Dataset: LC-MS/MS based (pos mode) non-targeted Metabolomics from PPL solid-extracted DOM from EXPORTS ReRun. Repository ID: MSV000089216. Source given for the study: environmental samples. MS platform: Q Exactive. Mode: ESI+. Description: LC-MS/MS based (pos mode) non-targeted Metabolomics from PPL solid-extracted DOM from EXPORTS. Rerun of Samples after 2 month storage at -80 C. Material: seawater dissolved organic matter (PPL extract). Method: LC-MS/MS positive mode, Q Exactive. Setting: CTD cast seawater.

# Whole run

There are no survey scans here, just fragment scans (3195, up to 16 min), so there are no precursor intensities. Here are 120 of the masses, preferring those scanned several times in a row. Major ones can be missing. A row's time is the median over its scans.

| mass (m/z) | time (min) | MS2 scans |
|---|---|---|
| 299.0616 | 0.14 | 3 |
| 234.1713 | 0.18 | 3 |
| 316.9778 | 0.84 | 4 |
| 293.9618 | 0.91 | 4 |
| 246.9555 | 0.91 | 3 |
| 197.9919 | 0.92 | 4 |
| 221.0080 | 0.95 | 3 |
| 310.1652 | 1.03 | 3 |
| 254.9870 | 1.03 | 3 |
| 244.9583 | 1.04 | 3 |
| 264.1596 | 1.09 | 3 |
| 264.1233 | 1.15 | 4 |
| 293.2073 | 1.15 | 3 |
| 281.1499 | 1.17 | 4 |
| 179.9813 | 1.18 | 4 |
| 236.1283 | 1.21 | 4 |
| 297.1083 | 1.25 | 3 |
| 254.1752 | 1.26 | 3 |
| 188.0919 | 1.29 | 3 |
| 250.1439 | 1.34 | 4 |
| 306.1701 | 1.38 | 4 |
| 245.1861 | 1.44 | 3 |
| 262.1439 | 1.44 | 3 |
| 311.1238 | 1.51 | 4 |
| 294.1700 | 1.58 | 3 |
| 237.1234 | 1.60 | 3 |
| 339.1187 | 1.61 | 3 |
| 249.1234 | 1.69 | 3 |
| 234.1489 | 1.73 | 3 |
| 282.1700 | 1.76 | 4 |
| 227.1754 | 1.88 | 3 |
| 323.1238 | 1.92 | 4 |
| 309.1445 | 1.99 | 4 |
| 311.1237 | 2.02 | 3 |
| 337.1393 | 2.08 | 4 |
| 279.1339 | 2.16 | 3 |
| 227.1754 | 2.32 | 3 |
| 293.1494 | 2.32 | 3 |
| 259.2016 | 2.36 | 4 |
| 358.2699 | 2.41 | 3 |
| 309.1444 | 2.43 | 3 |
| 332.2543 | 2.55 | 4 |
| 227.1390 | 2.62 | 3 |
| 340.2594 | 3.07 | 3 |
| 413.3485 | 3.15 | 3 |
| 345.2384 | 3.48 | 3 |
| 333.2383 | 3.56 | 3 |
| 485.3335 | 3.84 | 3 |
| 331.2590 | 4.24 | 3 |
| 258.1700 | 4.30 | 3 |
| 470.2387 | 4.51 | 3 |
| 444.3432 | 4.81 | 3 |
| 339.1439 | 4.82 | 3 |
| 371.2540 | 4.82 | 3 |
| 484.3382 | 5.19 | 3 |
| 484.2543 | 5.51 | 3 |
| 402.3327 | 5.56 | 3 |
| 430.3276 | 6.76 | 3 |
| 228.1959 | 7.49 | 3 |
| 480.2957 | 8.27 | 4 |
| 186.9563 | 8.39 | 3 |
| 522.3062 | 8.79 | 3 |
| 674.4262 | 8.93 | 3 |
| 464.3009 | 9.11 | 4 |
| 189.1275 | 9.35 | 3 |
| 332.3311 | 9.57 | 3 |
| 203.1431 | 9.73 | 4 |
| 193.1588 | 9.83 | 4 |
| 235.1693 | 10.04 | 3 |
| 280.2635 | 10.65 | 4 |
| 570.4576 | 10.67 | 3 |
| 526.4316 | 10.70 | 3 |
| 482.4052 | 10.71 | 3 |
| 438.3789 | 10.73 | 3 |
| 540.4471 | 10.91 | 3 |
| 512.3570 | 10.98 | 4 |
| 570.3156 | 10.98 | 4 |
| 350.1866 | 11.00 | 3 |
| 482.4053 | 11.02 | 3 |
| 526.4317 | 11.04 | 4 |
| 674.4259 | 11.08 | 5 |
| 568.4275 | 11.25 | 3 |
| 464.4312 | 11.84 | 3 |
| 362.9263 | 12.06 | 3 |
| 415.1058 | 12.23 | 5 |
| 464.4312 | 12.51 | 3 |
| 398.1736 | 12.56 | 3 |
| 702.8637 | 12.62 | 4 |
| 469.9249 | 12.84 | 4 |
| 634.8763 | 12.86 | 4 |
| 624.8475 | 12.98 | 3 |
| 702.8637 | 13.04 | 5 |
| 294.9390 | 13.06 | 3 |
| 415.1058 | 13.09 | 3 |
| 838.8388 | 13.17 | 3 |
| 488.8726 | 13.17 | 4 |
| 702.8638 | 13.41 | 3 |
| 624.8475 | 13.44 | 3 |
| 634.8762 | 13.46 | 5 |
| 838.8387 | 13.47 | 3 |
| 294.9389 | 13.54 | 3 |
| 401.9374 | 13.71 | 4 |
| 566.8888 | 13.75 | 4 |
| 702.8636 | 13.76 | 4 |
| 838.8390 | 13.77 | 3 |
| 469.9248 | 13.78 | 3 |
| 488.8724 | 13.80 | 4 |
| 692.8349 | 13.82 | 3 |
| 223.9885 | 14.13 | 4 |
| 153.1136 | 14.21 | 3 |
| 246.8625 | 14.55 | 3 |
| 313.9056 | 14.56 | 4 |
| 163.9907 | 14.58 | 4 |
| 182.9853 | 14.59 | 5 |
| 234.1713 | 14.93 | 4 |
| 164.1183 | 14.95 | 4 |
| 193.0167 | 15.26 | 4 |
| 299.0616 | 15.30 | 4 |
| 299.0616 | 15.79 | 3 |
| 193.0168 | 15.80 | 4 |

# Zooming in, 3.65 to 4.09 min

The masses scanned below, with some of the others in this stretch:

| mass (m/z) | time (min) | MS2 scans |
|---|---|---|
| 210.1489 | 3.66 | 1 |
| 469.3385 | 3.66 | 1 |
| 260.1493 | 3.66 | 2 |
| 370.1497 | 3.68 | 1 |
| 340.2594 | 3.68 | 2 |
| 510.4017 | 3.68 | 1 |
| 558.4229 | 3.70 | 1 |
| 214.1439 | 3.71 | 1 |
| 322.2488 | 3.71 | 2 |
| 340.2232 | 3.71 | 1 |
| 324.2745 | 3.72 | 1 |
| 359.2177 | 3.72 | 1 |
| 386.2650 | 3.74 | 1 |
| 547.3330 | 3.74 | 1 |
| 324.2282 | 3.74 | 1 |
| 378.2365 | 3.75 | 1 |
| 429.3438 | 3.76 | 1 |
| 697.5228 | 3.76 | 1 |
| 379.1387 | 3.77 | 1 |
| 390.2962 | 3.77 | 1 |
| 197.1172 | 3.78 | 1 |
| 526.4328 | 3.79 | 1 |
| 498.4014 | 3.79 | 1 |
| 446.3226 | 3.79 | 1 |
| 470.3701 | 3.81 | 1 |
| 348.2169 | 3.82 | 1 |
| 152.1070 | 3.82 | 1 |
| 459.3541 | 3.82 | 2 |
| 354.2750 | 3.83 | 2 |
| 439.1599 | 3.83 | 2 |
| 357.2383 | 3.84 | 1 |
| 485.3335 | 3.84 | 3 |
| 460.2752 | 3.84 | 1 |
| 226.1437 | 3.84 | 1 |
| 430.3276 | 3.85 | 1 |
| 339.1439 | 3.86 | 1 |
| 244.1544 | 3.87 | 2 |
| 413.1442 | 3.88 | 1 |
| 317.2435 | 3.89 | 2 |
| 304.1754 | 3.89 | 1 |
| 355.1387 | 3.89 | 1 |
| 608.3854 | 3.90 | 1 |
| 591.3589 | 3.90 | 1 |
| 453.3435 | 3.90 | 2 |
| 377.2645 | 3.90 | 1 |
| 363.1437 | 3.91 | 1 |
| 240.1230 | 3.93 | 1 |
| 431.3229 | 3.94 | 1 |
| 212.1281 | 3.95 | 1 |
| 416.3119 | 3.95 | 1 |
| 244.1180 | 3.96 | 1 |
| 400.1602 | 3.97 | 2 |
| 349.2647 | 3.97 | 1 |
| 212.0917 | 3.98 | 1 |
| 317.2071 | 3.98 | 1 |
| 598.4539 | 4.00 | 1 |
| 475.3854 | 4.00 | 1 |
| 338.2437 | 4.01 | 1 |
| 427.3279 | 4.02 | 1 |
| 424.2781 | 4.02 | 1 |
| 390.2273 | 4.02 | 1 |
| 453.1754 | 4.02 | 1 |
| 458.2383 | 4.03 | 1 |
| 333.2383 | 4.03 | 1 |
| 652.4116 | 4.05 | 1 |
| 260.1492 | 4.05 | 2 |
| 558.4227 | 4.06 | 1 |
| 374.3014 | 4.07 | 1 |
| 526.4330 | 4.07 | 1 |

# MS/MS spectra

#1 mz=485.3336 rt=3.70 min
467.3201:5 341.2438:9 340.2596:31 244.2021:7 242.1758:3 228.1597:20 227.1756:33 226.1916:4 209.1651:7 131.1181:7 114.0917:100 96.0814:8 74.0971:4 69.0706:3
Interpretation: Ion C24H45N4O6+, likely [M+H]+ of C24H44N4O6; structure open. (p = 0.92) Class: Carboxylic acids and derivatives.

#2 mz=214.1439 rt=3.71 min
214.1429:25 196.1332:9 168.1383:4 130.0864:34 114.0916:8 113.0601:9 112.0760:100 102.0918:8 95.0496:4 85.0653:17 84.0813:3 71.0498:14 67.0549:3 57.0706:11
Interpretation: Assigned ions: 130.0864 C6H12NO2+, 112.0760 C6H10NO+, 85.0653 C5H9O+, 71.0498 C4H7O+. The ion is C11H20NO3+. (p = 1.00)

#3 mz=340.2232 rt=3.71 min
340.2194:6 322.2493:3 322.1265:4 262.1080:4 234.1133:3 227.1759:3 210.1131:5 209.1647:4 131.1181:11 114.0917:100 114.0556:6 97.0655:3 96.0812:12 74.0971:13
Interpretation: Assigned ions: 210.1131 C11H16NO3+, 131.1181 C6H15N2O+, 114.0917 C6H12NO+, 114.0556 C5H8NO2+, 96.0812 C6H10N+, 74.0971 C4H12N+. Ion C17H30N3O4+, likely [M+H]+ of C17H29N3O4; structure open. (p = 0.85)

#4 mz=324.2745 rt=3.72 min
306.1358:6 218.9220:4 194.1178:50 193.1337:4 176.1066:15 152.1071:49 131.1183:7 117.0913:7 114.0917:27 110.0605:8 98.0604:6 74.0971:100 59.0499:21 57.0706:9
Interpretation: Peaks explained: 152.1071 C9H14NO+, 117.0913 C6H13O2+, 59.0499 C3H7O+, 57.0706 C4H9+. Best ion formula, uncertain: C16H38NO5+. (p = 0.65)

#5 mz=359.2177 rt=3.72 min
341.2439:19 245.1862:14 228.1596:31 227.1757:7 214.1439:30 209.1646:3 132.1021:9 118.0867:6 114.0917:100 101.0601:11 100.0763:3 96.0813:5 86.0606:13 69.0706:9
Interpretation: Fragments: 245.1862 C12H25N2O3+, 228.1596 C12H22NO3+, 214.1439 C11H20NO3+, 114.0917 C6H12NO+, 101.0601 C5H9O2+, 86.0606 C4H8NO+. Ion C17H31N2O6+, likely [M+H]+ of C17H30N2O6; structure open. (p = 0.97) Class: Carboxylic acids and derivatives.

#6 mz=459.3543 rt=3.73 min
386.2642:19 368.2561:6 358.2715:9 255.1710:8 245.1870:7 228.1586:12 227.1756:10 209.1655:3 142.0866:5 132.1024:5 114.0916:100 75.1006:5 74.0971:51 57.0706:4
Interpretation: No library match. Ranked ion formulas (unconfirmed): C23H47N4O5+, score 0.21. Small ions: 142.0866 C7H12NO2+, 114.0916 C6H12NO+, 74.0971 C4H12N+.

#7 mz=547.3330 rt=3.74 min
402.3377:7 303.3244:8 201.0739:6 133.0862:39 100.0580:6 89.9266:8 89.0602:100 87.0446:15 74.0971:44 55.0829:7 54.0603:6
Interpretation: Assigned ions: 133.0862 C6H13O3+, 89.0602 C4H9O2+, 87.0446 C4H7O2+. Tentatively dodecaethylene glycol, OCCOCCOCCOCCOCCOCCOCCOCCOCCOCCOCCOCCO (C24H50O13, [M+H]+). (p = 0.61). Class: Organooxygen compounds.
Structure candidates for C24H50O13 [M+H]+, most likely first:
  dodecaethylene glycol, OCCOCCOCCOCCOCCOCCOCCOCCOCCOCCOCCOCCO: 0.61
  other: 0.39

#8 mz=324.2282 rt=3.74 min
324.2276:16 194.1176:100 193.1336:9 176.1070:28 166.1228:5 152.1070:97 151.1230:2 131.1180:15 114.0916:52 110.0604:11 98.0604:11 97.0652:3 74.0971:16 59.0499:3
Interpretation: Assigned product ions: 194.1176 C11H16NO2+, 176.1070 C11H14NO+, 152.1070 C9H14NO+, 131.1180 C6H15N2O+, 114.0916 C6H12NO+, 74.0971 C4H12N+. The ion is C17H30N3O3+. (p = 1.00)

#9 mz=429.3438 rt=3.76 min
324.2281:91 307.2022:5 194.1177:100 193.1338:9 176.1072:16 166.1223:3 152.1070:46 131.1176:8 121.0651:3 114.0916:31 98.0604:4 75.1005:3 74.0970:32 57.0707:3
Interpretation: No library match. No formula scored well. Small ions: 152.1070 C9H14NO+, 114.0916 C6H12NO+, 74.0970 C4H12N+.

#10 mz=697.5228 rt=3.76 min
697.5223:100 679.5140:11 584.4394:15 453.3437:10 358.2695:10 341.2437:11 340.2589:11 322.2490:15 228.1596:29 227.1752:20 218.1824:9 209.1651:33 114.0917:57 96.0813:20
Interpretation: Fragment formulas: 322.2490 C18H32N3O2+, 228.1596 C12H22NO3+, 227.1752 C12H23N2O2+, 209.1651 C12H21N2O+, 114.0917 C6H12NO+, 96.0813 C6H10N+. [M+H]+ of C36H68N6O7, probably NCCCCCC(=O)NCCCCCC(=O)NCCCCCC(=O)NCCCCCC(=O)NCCCCCC(=O)NCCCCCC(=O)O. (p = 0.78).
Structure candidates for C36H68N6O7 [M+H]+, most likely first:
  NCCCCCC(=O)NCCCCCC(=O)NCCCCCC(=O)NCCCCCC(=O)NCCCCCC(=O)NCCCCCC(=O)O: 0.78
  other: 0.22

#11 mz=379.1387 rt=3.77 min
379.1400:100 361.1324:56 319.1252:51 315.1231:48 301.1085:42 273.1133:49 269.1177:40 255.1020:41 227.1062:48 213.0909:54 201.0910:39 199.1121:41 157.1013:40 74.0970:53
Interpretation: Assigned ions: 273.1133 C16H17O4+, 213.0909 C14H13O2+. Ion C19H23O8+, likely [M+H]+ of C19H22O8; structure open. (p = 0.92)

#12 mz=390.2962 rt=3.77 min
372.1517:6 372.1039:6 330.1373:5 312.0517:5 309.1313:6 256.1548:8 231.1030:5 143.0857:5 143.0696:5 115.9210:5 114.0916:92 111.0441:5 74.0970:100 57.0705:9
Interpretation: Best ion formula, uncertain: C19H40N3O5+. Another ion of the same compound would help confirm this. (p = 0.79)

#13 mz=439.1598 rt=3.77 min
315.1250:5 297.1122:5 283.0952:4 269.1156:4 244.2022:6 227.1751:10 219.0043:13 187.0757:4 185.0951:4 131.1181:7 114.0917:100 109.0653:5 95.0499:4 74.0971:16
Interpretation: Best ion formula, uncertain: C21H27O10+. This scan alone may not settle the call. Much of the strong signal is not assigned to this ion.

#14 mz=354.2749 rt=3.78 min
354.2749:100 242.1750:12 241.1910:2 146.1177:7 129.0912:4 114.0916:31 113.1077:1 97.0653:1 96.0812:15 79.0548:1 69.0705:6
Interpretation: Assigned product ions: 242.1750 C13H24NO3+, 146.1177 C7H16NO2+, 129.0912 C7H13O2+, 114.0916 C6H12NO+, 96.0812 C6H10N+, 69.0705 C5H9+. Best ion formula, uncertain: C19H36N3O3+. (p = 0.62)

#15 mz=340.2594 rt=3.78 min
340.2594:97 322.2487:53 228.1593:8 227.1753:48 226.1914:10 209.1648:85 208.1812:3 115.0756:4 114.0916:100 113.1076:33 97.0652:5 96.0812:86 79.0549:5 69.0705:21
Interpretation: Peaks explained: 227.1753 C12H23N2O2+, 209.1648 C12H21N2O+, 114.0916 C6H12NO+, 96.0812 C6H10N+. [M+H]+ of C18H33N3O3, probably O=C1CCCCCNC(=O)CCCCCNC(=O)CCCCCN1. (p = 0.75). Class: Lactams.
Structure candidates for C18H33N3O3 [M+H]+, most likely first:
  O=C1CCCCCNC(=O)CCCCCNC(=O)CCCCCN1: 0.75
  other: 0.25

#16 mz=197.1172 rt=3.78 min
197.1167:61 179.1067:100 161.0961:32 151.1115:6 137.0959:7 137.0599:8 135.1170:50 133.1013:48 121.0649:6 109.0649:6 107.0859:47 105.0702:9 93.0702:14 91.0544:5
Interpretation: Assigned product ions: 179.1067 C11H15O2+, 135.1170 C10H15+. [M+H]+ of Loliolide (C11H16O3); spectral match. C1(C)(C)CC(O)CC2(C)OC(=O)C=C12. Compound class: Organoheterocyclic compounds > Benzofurans.

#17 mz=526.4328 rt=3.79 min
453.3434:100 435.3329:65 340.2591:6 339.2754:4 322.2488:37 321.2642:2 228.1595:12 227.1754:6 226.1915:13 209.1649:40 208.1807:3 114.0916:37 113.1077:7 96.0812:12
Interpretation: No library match. No formula scored well. Small ions: 114.0916 C6H12NO+, 113.1077 C6H13N2+, 96.0812 C6H10N+.

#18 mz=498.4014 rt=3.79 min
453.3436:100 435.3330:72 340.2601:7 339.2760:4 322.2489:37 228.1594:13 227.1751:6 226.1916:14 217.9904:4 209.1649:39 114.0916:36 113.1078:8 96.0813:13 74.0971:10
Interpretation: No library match. Ranked ion formulas (unconfirmed): C26H52N5O4+, score 0.27. Small ions: 114.0916 C6H12NO+, 113.1078 C6H13N2+, 96.0813 C6H10N+, 74.0971 C4H12N+.

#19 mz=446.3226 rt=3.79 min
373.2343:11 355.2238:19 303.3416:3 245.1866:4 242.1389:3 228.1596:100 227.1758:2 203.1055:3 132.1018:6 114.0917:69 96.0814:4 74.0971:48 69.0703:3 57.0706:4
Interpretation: Assigned ions: 373.2343 C18H33N2O6+, 245.1866 C12H25N2O3+, 228.1596 C12H22NO3+, 132.1018 C6H14NO2+, 114.0917 C6H12NO+, 74.0971 C4H12N+. Ion C22H44N3O6+, likely [M+NH4]+ of C22H40N2O6; structure open. (p = 0.95). Class: Fatty Acyls.
Structure candidates for C22H40N2O6 [M+NH4]+, most likely first:
  CC(C)(C)OC(=O)CCCCC(=O)NCCCCCC(=O)NCCCCCC(=O)O (in silico): 0.14
  other: 0.86

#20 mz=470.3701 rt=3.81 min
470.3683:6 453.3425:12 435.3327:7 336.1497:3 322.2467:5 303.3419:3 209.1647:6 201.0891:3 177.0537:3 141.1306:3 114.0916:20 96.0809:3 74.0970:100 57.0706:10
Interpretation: Ion C24H48N5O4+, likely [M+H]+ of C24H47N5O4; structure open. This scan alone may not settle the call. (p = 0.77).
Structure candidates for C24H47N5O4 [M+H]+, most likely first:
  NCCCCCC(=O)NCCCCCC(=O)NCCCCCC(=O)NCCCCCC(N)=O (in silico): 0.11
  other: 0.89

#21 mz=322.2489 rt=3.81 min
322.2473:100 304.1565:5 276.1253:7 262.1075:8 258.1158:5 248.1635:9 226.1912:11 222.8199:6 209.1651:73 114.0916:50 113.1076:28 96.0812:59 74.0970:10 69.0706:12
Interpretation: Elutes with scan 15, and the two masses fit one molecule, C18H33N3O3, as [M+H]+ there and [M+H-H2O]+ here. Without that clue: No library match. Ranked ion formulas (unconfirmed): C18H32N3O2+, score 0.63. Under C18H32N3O2+: fragment formulas: 209.1651 C12H21N2O+, 114.0916 C6H12NO+, 96.0812 C6H10N+.

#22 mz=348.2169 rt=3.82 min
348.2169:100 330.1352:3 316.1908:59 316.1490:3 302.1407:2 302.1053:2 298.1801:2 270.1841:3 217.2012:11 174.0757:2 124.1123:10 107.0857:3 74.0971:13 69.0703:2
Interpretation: Peaks explained: 316.1908 C19H26NO3+, 124.1123 C8H14N+, 107.0857 C8H11+, 74.0971 C4H12N+. The ion is C20H30NO4+. (p = 1.00)

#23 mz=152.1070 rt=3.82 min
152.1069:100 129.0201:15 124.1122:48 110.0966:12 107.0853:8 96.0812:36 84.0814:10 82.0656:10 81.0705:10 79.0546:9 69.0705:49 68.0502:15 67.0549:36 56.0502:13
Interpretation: Assigned product ions: 124.1122 C8H14N+, 69.0705 C5H9+, 67.0549 C5H7+. The ion is C9H14NO+. (p = 1.00)

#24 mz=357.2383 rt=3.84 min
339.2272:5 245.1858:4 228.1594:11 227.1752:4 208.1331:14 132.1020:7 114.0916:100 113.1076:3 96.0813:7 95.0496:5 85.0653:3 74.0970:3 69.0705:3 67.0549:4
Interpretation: Fragment formulas: 208.1331 C12H18NO2+, 114.0916 C6H12NO+. Ion C18H33N2O5+, likely [M+H]+ of C18H32N2O5; structure open. (p = 0.96). Class: Fatty Acyls.
Structure candidates for C18H32N2O5 [M+H]+, most likely first:
  CC(=O)CCCC(=O)NCCCCCC(=O)NCCCCCC(=O)O (in silico): 0.19
  other: 0.81

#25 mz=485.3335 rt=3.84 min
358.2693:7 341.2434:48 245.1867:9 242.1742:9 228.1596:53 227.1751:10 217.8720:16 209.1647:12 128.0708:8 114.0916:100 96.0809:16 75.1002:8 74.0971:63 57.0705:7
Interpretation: Fragment formulas: 228.1596 C12H22NO3+, 114.0916 C6H12NO+, 96.0809 C6H10N+, 74.0971 C4H12N+. Ion C24H45N4O6+, likely [M+H]+ of C24H44N4O6; structure open. (p = 0.89). Class: Fatty Acyls.
Structure candidates for C24H44N4O6 [M+H]+, most likely first:
  NC(=O)CCCCC(=O)NCCCCCC(=O)NCCCCCC(=O)NCCCCCC(=O)O (in silico): 0.10
  other: 0.90

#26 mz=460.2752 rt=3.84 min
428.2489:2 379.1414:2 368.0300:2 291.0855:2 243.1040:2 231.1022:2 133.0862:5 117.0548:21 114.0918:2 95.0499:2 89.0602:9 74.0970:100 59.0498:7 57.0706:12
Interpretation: Peaks explained: 133.0862 C6H13O3+, 117.0548 C5H9O3+, 89.0602 C4H9O2+, 59.0498 C3H7O+, 57.0706 C4H9+. Best ion formula, uncertain: C19H42NO11+. (p = 0.79)

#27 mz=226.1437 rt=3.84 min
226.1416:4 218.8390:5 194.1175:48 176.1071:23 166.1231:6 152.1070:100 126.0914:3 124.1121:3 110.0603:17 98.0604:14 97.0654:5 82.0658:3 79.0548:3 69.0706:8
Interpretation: Fragment formulas: 194.1175 C11H16NO2+, 152.1070 C9H14NO+. The ion is C12H20NO3+. (p = 1.00)

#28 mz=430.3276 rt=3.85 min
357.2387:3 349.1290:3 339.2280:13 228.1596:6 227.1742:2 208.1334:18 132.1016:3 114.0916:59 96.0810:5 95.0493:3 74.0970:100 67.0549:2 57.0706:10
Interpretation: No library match. Ranked ion formulas (unconfirmed): C22H44N3O5+, score 0.47. Small ions: 114.0916 C6H12NO+, 74.0970 C4H12N+.

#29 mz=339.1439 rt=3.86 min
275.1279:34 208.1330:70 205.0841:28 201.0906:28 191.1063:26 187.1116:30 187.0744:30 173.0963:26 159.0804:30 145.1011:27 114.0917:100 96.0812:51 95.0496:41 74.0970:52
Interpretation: Assigned product ions: 275.1279 C16H19O4+, 187.1116 C13H15O+, 159.0804 C11H11O+, 95.0496 C6H7O+. Ion C17H23O7+, likely [M+H]+ of C17H22O7; structure open. (p = 0.90)

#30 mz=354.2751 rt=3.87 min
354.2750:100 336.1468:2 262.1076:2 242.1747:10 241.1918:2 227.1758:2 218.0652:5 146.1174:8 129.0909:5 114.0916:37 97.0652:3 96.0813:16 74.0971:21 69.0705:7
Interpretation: Best ion formula, uncertain: C19H36N3O3+. (p = 0.62)

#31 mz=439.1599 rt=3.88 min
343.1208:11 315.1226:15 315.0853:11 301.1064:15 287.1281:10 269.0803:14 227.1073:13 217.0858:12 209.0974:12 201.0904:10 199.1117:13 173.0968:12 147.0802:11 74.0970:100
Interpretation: Best ion formula, uncertain: C21H27O10+.

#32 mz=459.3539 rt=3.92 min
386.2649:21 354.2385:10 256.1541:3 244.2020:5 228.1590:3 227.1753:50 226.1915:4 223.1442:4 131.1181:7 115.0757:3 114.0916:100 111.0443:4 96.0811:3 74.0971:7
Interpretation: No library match. No formula scored well. Small ions: 131.1181 C6H15N2O+, 114.0916 C6H12NO+, 74.0971 C4H12N+.

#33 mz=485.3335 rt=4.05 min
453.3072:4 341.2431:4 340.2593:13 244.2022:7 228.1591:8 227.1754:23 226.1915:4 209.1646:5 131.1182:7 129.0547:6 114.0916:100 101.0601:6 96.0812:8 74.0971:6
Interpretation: Ion C24H45N4O6+, likely [M+H]+ of C24H44N4O6; structure open. (p = 0.89) Class: Carboxylic acids and derivatives.

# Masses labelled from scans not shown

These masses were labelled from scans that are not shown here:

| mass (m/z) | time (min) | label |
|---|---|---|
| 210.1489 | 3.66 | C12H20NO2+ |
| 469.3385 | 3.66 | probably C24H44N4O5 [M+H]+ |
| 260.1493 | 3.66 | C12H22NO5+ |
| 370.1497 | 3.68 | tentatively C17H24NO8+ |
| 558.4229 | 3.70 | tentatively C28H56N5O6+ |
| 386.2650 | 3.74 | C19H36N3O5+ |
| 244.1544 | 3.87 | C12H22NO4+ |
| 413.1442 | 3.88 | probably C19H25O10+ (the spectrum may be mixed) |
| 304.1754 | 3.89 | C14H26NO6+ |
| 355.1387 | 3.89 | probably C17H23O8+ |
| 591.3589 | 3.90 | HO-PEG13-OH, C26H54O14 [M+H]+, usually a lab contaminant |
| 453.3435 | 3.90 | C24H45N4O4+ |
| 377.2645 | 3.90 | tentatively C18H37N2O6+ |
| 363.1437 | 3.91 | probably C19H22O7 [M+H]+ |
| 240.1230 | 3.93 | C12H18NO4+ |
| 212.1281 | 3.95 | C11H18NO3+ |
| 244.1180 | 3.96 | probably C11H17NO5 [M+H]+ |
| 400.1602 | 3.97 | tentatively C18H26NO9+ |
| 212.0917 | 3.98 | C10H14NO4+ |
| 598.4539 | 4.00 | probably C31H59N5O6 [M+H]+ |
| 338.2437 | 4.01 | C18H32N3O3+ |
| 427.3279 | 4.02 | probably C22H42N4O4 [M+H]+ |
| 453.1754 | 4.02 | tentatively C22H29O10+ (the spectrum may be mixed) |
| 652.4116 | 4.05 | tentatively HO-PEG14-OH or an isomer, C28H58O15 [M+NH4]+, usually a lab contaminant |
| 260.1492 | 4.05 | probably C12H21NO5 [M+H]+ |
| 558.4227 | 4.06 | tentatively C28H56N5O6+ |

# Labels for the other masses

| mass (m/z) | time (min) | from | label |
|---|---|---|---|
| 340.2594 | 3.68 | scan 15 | likely O=C1CCCCCNC(=O)CCCCCNC(=O)CCCCCN1, C18H33N3O3 [M+H]+, usually a lab contaminant |
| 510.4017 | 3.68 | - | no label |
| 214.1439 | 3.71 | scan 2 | C11H20NO3+ |
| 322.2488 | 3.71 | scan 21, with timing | probably [M+H-H2O]+ of the molecule that gives 340.2594 (likely O=C1CCCCCNC(=O)CCCCCNC(=O)CCCCCN1), usually a lab contaminant |
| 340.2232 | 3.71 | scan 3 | probably C17H29N3O4 [M+H]+ |
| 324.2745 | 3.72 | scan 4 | tentatively C16H38NO5+ |
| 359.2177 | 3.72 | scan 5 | probably C17H30N2O6 [M+H]+ |
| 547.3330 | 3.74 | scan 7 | tentatively dodecaethylene glycol, C24H50O13 [M+H]+, usually a lab contaminant |
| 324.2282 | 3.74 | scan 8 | C17H30N3O3+ |
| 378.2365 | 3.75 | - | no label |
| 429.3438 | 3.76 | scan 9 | no label |
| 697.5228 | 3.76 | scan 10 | likely NCCCCCC(=O)NCCCCCC(=O)NCCCCCC(=O)NCCCCCC(=O)NCCCCCC(=O)NCCCCCC(=O)O, C36H68N6O7 [M+H]+, usually a lab contaminant |
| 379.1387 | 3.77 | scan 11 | probably C19H22O8 [M+H]+ |
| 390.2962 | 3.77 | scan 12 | tentatively C19H40N3O5+ |
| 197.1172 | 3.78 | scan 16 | putatively Loliolide, C11H16O3 [M+H]+ |
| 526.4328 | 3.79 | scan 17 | no label |
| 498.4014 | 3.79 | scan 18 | no label |
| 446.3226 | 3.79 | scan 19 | probably C22H40N2O6 [M+NH4]+ |
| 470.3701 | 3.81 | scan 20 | probably C24H47N5O4 [M+H]+ |
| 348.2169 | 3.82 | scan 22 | C20H30NO4+ |
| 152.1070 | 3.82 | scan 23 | C9H14NO+ |
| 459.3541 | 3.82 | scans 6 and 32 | no label |
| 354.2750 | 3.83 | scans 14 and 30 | tentatively C19H36N3O3+ |
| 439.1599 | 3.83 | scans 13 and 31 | tentatively C21H27O10+ (the spectrum may be mixed) |
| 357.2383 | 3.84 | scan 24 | probably C18H32N2O5 [M+H]+ |
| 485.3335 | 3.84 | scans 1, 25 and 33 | probably C24H44N4O6 [M+H]+ |
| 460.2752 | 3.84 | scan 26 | tentatively C19H42NO11+, in a PEG-type series, so probably a contaminant |
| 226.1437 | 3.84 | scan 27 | C12H20NO3+ |
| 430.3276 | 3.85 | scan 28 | no label |
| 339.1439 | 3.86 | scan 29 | probably C17H22O7 [M+H]+ |
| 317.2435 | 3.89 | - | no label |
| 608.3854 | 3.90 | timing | probably [M+NH4]+ of the molecule that gives 591.3589 (HO-PEG13-OH), usually a lab contaminant |
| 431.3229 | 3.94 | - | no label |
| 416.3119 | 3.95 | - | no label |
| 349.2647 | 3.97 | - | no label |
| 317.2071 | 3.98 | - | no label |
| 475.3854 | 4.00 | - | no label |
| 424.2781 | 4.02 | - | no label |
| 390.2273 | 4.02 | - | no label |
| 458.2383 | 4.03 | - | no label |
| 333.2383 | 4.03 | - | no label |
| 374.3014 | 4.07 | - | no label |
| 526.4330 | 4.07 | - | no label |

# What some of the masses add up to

- At 3.68 min, 2 masses probably come from one molecule, likely O=C1CCCCCNC(=O)CCCCCNC(=O)CCCCCN1 (C18H33N3O3), usually a lab contaminant: 340.2594 [M+H]+ and 322.2488 [M+H-H2O]+.
- At 3.90 min, 2 masses probably come from one molecule, HO-PEG13-OH (C26H54O14), usually a lab contaminant: 591.3589 [M+H]+ and 608.3854 [M+NH4]+.